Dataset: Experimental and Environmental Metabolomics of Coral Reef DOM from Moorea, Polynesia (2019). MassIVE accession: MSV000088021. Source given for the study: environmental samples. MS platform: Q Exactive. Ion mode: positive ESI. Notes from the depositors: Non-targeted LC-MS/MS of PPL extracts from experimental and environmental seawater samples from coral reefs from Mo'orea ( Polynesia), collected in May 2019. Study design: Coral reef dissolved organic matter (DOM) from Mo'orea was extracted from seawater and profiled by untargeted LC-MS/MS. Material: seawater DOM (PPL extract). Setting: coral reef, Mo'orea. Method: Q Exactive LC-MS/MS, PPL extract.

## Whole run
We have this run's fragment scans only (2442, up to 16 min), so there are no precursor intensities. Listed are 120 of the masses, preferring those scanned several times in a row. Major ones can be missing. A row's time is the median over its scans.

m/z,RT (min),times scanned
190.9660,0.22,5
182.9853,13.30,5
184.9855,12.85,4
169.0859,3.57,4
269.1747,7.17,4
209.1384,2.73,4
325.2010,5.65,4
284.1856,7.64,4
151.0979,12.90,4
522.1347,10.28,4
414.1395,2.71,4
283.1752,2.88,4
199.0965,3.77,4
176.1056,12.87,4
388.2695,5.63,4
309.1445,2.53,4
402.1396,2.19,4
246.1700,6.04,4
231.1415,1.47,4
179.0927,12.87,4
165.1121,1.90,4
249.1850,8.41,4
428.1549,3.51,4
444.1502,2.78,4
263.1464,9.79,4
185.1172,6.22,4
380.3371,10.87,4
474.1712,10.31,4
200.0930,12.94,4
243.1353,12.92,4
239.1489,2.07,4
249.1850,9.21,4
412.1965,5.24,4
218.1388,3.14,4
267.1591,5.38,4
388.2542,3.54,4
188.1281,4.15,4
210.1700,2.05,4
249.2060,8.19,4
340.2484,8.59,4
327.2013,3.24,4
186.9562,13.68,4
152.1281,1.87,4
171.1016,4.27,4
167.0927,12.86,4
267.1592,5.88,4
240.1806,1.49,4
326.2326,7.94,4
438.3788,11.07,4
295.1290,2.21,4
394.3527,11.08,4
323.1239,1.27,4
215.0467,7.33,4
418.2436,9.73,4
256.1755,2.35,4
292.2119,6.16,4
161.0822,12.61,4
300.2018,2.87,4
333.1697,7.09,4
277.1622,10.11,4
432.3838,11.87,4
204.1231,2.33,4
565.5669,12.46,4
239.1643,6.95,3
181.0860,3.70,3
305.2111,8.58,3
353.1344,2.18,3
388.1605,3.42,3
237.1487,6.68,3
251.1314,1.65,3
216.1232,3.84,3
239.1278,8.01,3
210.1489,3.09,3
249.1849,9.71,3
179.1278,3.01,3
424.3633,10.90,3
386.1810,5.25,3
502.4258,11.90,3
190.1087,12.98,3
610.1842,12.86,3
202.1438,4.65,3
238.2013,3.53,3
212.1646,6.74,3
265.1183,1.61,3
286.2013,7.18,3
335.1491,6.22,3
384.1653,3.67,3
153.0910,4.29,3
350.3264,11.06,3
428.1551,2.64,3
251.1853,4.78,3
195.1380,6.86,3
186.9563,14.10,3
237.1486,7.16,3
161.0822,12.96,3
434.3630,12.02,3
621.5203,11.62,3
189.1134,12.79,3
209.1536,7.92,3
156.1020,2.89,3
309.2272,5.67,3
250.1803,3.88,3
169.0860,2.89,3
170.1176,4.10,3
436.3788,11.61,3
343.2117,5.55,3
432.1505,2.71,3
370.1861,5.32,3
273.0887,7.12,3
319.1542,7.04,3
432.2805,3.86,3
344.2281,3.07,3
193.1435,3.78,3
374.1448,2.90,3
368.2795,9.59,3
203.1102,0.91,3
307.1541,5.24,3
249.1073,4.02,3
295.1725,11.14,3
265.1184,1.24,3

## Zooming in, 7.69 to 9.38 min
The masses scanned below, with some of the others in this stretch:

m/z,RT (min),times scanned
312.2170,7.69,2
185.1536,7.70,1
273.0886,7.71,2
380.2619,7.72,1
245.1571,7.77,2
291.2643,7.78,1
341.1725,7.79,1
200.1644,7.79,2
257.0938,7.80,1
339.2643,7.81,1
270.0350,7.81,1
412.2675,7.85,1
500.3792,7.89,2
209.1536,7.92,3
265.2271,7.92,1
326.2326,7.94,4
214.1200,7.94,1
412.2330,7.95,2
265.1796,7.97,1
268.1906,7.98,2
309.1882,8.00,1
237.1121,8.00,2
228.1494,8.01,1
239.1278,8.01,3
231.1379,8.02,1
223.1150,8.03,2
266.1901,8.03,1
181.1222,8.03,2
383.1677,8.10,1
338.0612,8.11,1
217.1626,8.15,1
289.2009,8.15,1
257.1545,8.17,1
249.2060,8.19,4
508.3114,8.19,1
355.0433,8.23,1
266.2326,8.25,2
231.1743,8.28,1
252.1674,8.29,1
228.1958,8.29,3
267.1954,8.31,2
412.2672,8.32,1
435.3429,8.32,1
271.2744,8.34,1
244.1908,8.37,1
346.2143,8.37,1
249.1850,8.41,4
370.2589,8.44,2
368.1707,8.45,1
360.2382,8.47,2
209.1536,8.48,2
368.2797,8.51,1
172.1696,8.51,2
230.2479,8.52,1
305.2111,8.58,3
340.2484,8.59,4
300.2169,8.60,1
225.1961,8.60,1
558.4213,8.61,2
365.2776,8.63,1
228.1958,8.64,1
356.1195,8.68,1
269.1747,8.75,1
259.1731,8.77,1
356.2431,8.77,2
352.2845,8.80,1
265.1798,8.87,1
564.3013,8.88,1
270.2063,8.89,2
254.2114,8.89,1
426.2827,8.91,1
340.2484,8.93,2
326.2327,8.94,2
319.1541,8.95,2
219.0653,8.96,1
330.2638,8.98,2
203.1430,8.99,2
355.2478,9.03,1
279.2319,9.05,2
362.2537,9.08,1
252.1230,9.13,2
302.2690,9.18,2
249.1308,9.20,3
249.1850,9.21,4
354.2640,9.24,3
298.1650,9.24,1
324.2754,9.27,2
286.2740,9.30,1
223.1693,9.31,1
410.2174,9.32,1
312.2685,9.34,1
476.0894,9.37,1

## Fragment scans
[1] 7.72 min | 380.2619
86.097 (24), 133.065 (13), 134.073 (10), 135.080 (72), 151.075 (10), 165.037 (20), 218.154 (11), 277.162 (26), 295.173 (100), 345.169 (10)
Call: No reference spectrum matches. Candidate ion formulas, none certain: C22H38NO2S+ 0.16. Low-mass fragments fit 151.075 C9H11O2+, 135.080 C9H11O+, 86.097 C5H12N+.

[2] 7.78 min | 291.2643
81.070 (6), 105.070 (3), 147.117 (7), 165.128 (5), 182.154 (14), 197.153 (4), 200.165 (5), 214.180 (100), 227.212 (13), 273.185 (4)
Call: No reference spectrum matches. No confident formula. Low-mass fragments fit 81.070 C6H9+.

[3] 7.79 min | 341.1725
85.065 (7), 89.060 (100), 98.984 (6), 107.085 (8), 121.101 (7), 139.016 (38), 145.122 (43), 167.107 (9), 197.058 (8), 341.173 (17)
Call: Tentative composition C14H30O7P+. Estimated probability 0.75.
Peak formulas, by exact mass:
85.065 C5H9O+
89.060 C4H9O2+
98.984 H4O4P+
107.085 C8H11+
121.101 C9H13+
139.016 C3H8O4P+
145.122 C8H17O2+
167.107 C10H15O2+
197.058 C6H14O5P+
341.173 C14H30O7P+ precursor

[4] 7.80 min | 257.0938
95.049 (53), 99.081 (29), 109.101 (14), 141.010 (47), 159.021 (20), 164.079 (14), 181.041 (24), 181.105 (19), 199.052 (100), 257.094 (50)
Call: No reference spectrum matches. Candidate ion formulas, none certain: C12H18O4P+ 0.44; C13H18ClO3+ 0.09. Low-mass fragments fit 109.101 C8H13+, 99.081 C6H11O+, 95.049 C6H7O+.

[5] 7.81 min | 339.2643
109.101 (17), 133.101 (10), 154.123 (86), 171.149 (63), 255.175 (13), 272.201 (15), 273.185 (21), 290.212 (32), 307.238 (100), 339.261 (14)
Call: Tentative composition C19H35N2O3+. Estimated probability 0.75.
Peak formulas, by exact mass:
109.101 C8H13+
133.101 C10H13+
154.123 C9H16NO+
171.149 C9H19N2O+
272.201 C18H26NO+
290.212 C18H28NO2+
307.238 C18H31N2O2+ (CH4O lost)
339.261 C19H35N2O3+ precursor

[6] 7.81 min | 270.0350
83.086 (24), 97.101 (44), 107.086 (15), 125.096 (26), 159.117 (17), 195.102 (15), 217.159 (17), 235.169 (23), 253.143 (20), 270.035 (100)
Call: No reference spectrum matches. No confident formula.

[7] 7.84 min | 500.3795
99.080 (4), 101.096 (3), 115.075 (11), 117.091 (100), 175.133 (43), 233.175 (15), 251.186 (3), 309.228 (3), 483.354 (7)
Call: Likely PPG (8), CC(O)COC(C)COC(C)COC(C)COC(C)COC(C)COC(C)COC(C)CO (C24H50O9, [M+NH4]+). Estimated probability 0.77. Class: Organooxygen compounds.
Peak formulas, by exact mass:
115.075 C6H11O2+
117.091 C6H13O2+
175.133 C9H19O3+
233.175 C12H25O4+
483.354 C24H51O9+ (NH3 lost)
Possible structures for C24H50O9 [M+NH4]+ (probability):
PPG (8), CC(O)COC(C)COC(C)COC(C)COC(C)COC(C)COC(C)COC(C)CO: 77%
OCCCOCCCOCCCOCCCOCCCOCCCOCCCOCCCO: 5%
CC(O)COC(C)COC(C)COC(C)COCC(C)OCC(C)OCC(C)OCC(C)O: 4%
other: 14%

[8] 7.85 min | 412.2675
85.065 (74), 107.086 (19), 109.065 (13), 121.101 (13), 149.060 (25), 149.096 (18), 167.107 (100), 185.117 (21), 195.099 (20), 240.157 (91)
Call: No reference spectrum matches. No confident formula. Low-mass fragments fit 167.107 C10H15O2+, 149.096 C10H13O+, 121.101 C9H13+, 109.065 C7H9O+, 107.086 C8H11+, 85.065 C5H9O+.

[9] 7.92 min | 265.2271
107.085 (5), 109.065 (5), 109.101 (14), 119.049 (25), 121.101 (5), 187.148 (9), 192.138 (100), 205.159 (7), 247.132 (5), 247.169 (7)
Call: Tentative composition C16H29N2O+. This spectrum alone may not be enough to confirm it. Estimated probability 0.58.
Peak formulas, by exact mass:
107.085 C8H11+
109.065 C7H9O+
109.101 C8H13+
119.049 C8H7O+
121.101 C9H13+
187.148 C14H19+
192.138 C12H18NO+ (C4H11N lost)
205.159 C14H21O+ (C2H8N2 lost)

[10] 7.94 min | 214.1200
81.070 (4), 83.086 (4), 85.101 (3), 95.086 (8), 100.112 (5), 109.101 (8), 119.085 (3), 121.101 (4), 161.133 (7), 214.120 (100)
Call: Tentative composition C12H17NNaO+. This scan alone may not settle the call. Estimated probability 0.79.
Peak formulas, by exact mass:
81.070 C6H9+
83.086 C6H11+
85.101 C6H13+
95.086 C7H11+
100.112 C6H14N+
109.101 C8H13+
119.085 C9H11+ (C3H6NNaO lost)
121.101 C9H13+ (C3H4NNaO lost)
161.133 C12H17+ (NNaO lost)
214.120 C12H17NNaO+ precursor

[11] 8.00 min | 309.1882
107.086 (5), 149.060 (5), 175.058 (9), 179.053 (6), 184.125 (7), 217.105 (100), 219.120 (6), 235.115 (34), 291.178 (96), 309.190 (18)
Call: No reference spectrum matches. Candidate ion formulas, none certain: C18H29O2S+ 0.12. Losses from the precursor: H2O to 291.178. Low-mass fragments fit 107.086 C8H11+.

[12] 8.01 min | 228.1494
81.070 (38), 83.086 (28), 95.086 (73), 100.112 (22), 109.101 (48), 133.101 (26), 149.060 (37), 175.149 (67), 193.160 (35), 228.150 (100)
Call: Tentative composition C14H18N3+. Estimated probability 0.76.
Peak formulas, by exact mass:
81.070 C6H9+
83.086 C6H11+
95.086 C7H11+
100.112 C6H14N+
109.101 C8H13+
133.101 C10H13+ (C4H5N3 lost)
228.150 C14H18N3+ precursor

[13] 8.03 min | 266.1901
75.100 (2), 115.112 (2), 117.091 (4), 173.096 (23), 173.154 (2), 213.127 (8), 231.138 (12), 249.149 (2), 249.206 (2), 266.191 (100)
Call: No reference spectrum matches. No confident formula. Low-mass fragments fit 173.154 C10H21O2+, 117.091 C6H13O2+, 115.112 C7H15O+.

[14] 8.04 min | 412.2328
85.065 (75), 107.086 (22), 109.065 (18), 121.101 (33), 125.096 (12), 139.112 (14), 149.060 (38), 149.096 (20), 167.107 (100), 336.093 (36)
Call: C21H34NO7+; most likely C21H30O7 as [M+NH4]+. No structure assigned. Estimated probability 0.87.
Peak formulas, by exact mass:
85.065 C5H9O+
107.086 C8H11+
109.065 C7H9O+
121.101 C9H13+
125.096 C8H13O+
139.112 C9H15O+
149.060 C9H9O2+
149.096 C10H13O+
167.107 C10H15O2+

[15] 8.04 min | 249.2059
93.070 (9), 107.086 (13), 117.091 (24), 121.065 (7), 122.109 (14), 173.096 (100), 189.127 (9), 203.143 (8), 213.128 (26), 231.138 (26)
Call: C13H29O4+; most likely C13H28O4 as [M+H]+. No structure assigned. Some main peaks are unassigned, so the spectrum may be mixed.

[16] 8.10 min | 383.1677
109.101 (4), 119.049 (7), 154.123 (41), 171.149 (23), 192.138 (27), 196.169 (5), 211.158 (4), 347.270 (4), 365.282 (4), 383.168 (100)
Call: Ion formula C17H28NaO8+; adduct and structure open. This ion alone may not settle the call.

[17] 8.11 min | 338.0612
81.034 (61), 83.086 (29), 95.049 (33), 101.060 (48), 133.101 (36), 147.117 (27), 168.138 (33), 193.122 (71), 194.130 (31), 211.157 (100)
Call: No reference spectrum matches. No confident formula. Low-mass fragments fit 133.101 C10H13+, 101.060 C5H9O2+, 95.049 C6H7O+, 83.086 C6H11+, 81.034 C5H5O+.

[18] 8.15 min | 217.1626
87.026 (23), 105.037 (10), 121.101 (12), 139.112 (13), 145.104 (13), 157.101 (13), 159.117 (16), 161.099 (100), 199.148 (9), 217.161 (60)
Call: Tentative composition C12H25OS+. This spectrum alone may not be enough to confirm it. Estimated probability 0.66.
Peak formulas, by exact mass:
87.026 C4H7S+
105.037 C4H9OS+
121.101 C9H13+
139.112 C9H15O+
145.104 C8H17S+ (C4H8O lost)
161.099 C8H17OS+ (C4H8 lost)
217.161 C12H25OS+ precursor

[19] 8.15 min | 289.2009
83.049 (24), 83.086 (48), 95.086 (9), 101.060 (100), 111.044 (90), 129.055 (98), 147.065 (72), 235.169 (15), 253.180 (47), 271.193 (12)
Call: Tentatively 6-(9-hydroxynonoxy)-6-oxohexanoic acid, O=C(O)CCCCC(=O)OCCCCCCCCCO or a related isomer (C15H28O5, [M+H]+). Estimated probability 0.51.
Peak formulas, by exact mass:
83.049 C5H7O+
83.086 C6H11+
95.086 C7H11+
101.060 C5H9O2+
111.044 C6H7O2+
129.055 C6H9O3+
147.065 C6H11O4+
235.169 C15H23O2+ (3 H2O lost)
253.180 C15H25O3+ (2 H2O lost)
Possible structures for C15H28O5 [M+H]+ (probability):
6-(9-hydroxynonoxy)-6-oxohexanoic acid, O=C(O)CCCCC(=O)OCCCCCCCCCO: 37%
other: 63%

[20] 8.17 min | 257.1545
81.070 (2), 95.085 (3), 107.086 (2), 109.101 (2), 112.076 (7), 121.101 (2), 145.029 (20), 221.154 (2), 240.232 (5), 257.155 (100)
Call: Tentative composition C17H21O2+. Possibly formed in the source. Estimated probability 0.81.
Peak formulas, by exact mass:
81.070 C6H9+
95.085 C7H11+
107.086 C8H11+
109.101 C8H13+
121.101 C9H13+
145.029 C9H5O2+
257.155 C17H21O2+ precursor

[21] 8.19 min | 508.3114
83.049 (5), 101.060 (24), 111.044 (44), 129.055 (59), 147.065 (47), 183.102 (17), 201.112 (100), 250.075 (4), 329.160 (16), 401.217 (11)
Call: Likely O=C(CCCCC(=O)OCCCCOC(=O)CCCCC(=O)OCCCCO)OCCCCO (C24H42O10, [M+NH4]+). Estimated probability 0.78.
Peak formulas, by exact mass:
83.049 C5H7O+
101.060 C5H9O2+
111.044 C6H7O2+
129.055 C6H9O3+
147.065 C6H11O4+
183.102 C10H15O3+
201.112 C10H17O4+ from *C(=O)CCCCC(=O)OCCCCO
Possible structures for C24H42O10 [M+NH4]+ (probability):
O=C(CCCCC(=O)OCCCCOC(=O)CCCCC(=O)OCCCCO)OCCCCO: 78%
other: 22%

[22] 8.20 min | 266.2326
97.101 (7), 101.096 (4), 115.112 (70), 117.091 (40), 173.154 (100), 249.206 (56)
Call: Comes out with scan 15, and together they fit one molecule, C13H28O4, as [M+H]+ there and [M+NH4]+ here. Likely Tri(propylene glycol) butyl ether, CCCCOCC(C)OCC(C)OCC(C)O (C13H28O4, [M+NH4]+). Estimated probability 0.71.
Peak formulas, by exact mass:
97.101 C7H13+
101.096 C6H13O+
115.112 C7H15O+ from *C(C)COCCCC
117.091 C6H13O2+ from *CC(C)OCC(C)O
173.154 C10H21O2+ from *C(C)COC(C)COCCCC
249.206 C13H29O4+ (NH3 lost)
Possible structures for C13H28O4 [M+NH4]+ (probability):
Tri(propylene glycol) butyl ether, CCCCOCC(C)OCC(C)OCC(C)O: 71%
3-[3-(3-butoxypropoxy)propoxy]propan-1-ol, CCCCOCCCOCCCOCCCO: 8%
other: 21%

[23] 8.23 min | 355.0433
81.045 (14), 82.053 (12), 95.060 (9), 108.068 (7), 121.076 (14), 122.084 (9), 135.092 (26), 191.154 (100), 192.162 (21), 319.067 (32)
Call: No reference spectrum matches. No confident formula. Losses from the precursor: HCl to 319.067. Low-mass fragments fit 135.092 C8H11N2+, 121.076 C7H9N2+, 95.060 C5H7N2+, 81.045 C4H5N2+.

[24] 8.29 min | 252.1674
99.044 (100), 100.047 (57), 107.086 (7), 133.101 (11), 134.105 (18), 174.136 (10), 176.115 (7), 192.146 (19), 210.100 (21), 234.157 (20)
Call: Ion formula C15H23O3+; adduct and structure open. The selected precursor is its M+1 isotope peak.

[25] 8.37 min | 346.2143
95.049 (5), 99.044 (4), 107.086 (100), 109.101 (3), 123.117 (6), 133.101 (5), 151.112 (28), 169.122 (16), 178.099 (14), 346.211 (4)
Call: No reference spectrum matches. Candidate ion formulas, none certain: C17H33NO4P+ 0.21. Low-mass fragments fit 169.122 C10H17O2+, 151.112 C10H15O+, 133.101 C10H13+, 123.117 C9H15+, 107.086 C8H11+.

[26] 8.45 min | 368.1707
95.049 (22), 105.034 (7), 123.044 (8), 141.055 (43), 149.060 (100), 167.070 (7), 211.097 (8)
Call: C18H26NO7+; most likely C18H22O7 as [M+NH4]+. No structure assigned. Estimated probability 0.87.
Peak formulas, by exact mass:
95.049 C6H7O+
105.034 C7H5O+
123.044 C7H7O2+
141.055 C7H9O3+
149.060 C9H9O2+
167.070 C9H11O3+
211.097 C11H15O4+

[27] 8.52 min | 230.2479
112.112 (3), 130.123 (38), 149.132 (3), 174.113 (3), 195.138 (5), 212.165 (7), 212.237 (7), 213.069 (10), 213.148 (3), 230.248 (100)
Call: C14H32NO+; most likely C14H31NO as [M+H]+. No structure assigned. Estimated probability 0.86.
Peak formulas, by exact mass:
112.112 C7H14N+
130.123 C7H16NO+
212.237 C14H30N+ (H2O lost)
230.248 C14H32NO+ precursor

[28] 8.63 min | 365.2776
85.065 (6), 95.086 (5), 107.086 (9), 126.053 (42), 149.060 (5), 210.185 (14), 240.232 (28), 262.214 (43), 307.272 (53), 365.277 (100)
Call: [M+Na]+ of C19H38N2O3; probably Lauramidopropyl betaine, CCCCCCCCCCCC(=O)NCCC[N+](C)(C)CC(=O)[O-] or a near isomer. Estimated probability 0.87.
Peak formulas, by exact mass:
85.065 C5H9O+
95.086 C7H11+
107.086 C8H11+
126.053 C4H9NNaO2+
149.060 C9H9O2+
210.185 C13H24NO+
240.232 C15H30NO+
262.214 C15H29NNaO+
307.272 C17H36N2NaO+ (C2H2O2 lost)
365.277 C19H38N2NaO3+ precursor

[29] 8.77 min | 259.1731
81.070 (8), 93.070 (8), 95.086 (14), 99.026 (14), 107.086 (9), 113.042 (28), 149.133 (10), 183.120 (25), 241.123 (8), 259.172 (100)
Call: Tentative composition C13H24NO4+. The selected precursor is its M+1 isotope peak.

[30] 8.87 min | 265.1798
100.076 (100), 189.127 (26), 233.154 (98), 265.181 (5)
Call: Ion formula C16H25O3+; adduct and structure open. Estimated probability 0.99.
Peak formulas, by exact mass:
189.127 C13H17O+ (C3H8O2 lost)
233.154 C15H21O2+ (CH4O lost)
265.181 C16H25O3+ precursor

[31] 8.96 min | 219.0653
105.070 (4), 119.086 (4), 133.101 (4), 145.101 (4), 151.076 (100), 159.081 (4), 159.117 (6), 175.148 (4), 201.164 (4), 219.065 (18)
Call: Tentative composition C12H11O4+. Estimated probability 0.77.
Peak formulas, by exact mass:
119.086 C9H11+ (C3O4 lost)
219.065 C12H11O4+ precursor

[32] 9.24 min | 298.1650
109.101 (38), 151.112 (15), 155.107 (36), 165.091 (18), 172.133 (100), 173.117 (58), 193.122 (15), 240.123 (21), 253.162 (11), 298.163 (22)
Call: Tentative composition C15H24NO5+. Estimated probability 0.84.
Peak formulas, by exact mass:
109.101 C8H13+
151.112 C10H15O+
155.107 C9H15O2+
165.091 C10H13O2+
172.133 C9H18NO2+
173.117 C9H17O3+
193.122 C12H17O2+
240.123 C12H18NO4+ (C3H6O lost)
298.163 C15H24NO5+ precursor

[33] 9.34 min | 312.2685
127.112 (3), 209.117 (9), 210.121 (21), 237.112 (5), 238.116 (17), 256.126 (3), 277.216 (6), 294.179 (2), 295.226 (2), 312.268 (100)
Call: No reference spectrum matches. No confident formula.

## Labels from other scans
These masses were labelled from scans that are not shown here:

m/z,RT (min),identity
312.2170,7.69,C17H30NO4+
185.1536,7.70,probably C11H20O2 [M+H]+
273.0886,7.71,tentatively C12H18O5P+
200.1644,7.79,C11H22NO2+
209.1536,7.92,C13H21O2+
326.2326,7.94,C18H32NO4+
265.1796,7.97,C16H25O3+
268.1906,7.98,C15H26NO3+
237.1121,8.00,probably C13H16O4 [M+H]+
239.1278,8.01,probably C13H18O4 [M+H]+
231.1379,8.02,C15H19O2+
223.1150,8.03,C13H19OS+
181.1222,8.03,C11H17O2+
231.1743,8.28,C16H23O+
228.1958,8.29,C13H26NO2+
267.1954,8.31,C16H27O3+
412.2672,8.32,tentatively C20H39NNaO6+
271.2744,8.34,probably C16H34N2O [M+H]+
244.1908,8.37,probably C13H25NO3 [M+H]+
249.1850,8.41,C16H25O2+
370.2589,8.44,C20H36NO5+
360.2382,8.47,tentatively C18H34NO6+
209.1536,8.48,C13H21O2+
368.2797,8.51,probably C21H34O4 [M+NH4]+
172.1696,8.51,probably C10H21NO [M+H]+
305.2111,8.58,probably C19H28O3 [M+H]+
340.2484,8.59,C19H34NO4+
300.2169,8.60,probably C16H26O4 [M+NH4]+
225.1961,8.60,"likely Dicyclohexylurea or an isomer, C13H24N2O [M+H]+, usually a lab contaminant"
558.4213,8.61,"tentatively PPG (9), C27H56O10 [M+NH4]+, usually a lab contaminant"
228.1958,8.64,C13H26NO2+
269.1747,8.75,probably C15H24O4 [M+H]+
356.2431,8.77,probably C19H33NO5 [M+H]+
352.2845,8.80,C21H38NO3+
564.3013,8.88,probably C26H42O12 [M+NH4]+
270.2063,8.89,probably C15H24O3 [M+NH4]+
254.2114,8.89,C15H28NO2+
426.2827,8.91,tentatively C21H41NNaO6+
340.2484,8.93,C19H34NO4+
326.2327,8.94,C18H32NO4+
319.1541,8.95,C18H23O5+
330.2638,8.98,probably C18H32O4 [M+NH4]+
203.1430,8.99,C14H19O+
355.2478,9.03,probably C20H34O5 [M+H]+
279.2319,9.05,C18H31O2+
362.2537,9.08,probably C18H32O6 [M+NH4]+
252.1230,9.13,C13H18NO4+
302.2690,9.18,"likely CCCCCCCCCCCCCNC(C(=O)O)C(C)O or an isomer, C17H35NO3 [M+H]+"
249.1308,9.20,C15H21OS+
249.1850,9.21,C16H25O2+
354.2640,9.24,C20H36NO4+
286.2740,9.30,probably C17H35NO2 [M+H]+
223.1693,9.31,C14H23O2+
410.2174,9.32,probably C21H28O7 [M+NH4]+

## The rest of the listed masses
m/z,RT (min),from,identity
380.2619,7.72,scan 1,not assigned
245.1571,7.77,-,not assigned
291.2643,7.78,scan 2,not assigned
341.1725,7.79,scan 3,tentatively C14H30O7P+
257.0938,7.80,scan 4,not assigned
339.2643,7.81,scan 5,tentatively C19H35N2O3+
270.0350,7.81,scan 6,not assigned
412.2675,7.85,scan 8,not assigned
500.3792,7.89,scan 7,"likely PPG (8), C24H50O9 [M+NH4]+, usually a lab contaminant"
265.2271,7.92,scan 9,tentatively C16H29N2O+
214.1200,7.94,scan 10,tentatively C12H17NNaO+
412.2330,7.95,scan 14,probably C21H30O7 [M+NH4]+
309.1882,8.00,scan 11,not assigned
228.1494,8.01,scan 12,tentatively C14H18N3+
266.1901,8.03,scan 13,not assigned
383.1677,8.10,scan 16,probably C17H28NaO8+
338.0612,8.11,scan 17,not assigned
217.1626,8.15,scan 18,tentatively C12H25OS+
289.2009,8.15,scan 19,"tentatively 6-(9-hydroxynonoxy)-6-oxohexanoic acid or an isomer, C15H28O5 [M+H]+, usually a lab contaminant"
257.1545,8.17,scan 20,tentatively C17H21O2+
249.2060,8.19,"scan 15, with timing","probably [M+H]+ of the molecule that gives 266.2326 (likely Tri(propylene glycol) butyl ether), usually a lab contaminant"
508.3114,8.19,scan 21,"likely O=C(CCCCC(=O)OCCCCOC(=O)CCCCC(=O)OCCCCO)OCCCCO, C24H42O10 [M+NH4]+, usually a lab contaminant"
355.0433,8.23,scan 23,not assigned
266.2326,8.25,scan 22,"likely Tri(propylene glycol) butyl ether, C13H28O4 [M+NH4]+, usually a lab contaminant"
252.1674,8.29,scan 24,perhaps an isotope peak of C15H23O3+
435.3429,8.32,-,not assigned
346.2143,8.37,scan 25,not assigned
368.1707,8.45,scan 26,probably C18H22O7 [M+NH4]+
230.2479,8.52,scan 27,probably C14H31NO [M+H]+
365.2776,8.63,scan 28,"likely Lauramidopropyl betaine or an isomer, C19H38N2O3 [M+Na]+, usually a lab contaminant"
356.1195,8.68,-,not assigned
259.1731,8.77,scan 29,perhaps an isotope peak of C13H24NO4+
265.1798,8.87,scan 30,C16H25O3+
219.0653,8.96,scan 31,tentatively C12H11O4+
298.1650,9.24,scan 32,tentatively C15H24NO5+
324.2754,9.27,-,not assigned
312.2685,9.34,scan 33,not assigned
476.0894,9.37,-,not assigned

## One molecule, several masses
- At 8.25 min, 2 masses probably come from one molecule, likely Tri(propylene glycol) butyl ether (C13H28O4), usually a lab contaminant: 266.2326 [M+NH4]+ and 249.2060 [M+H]+.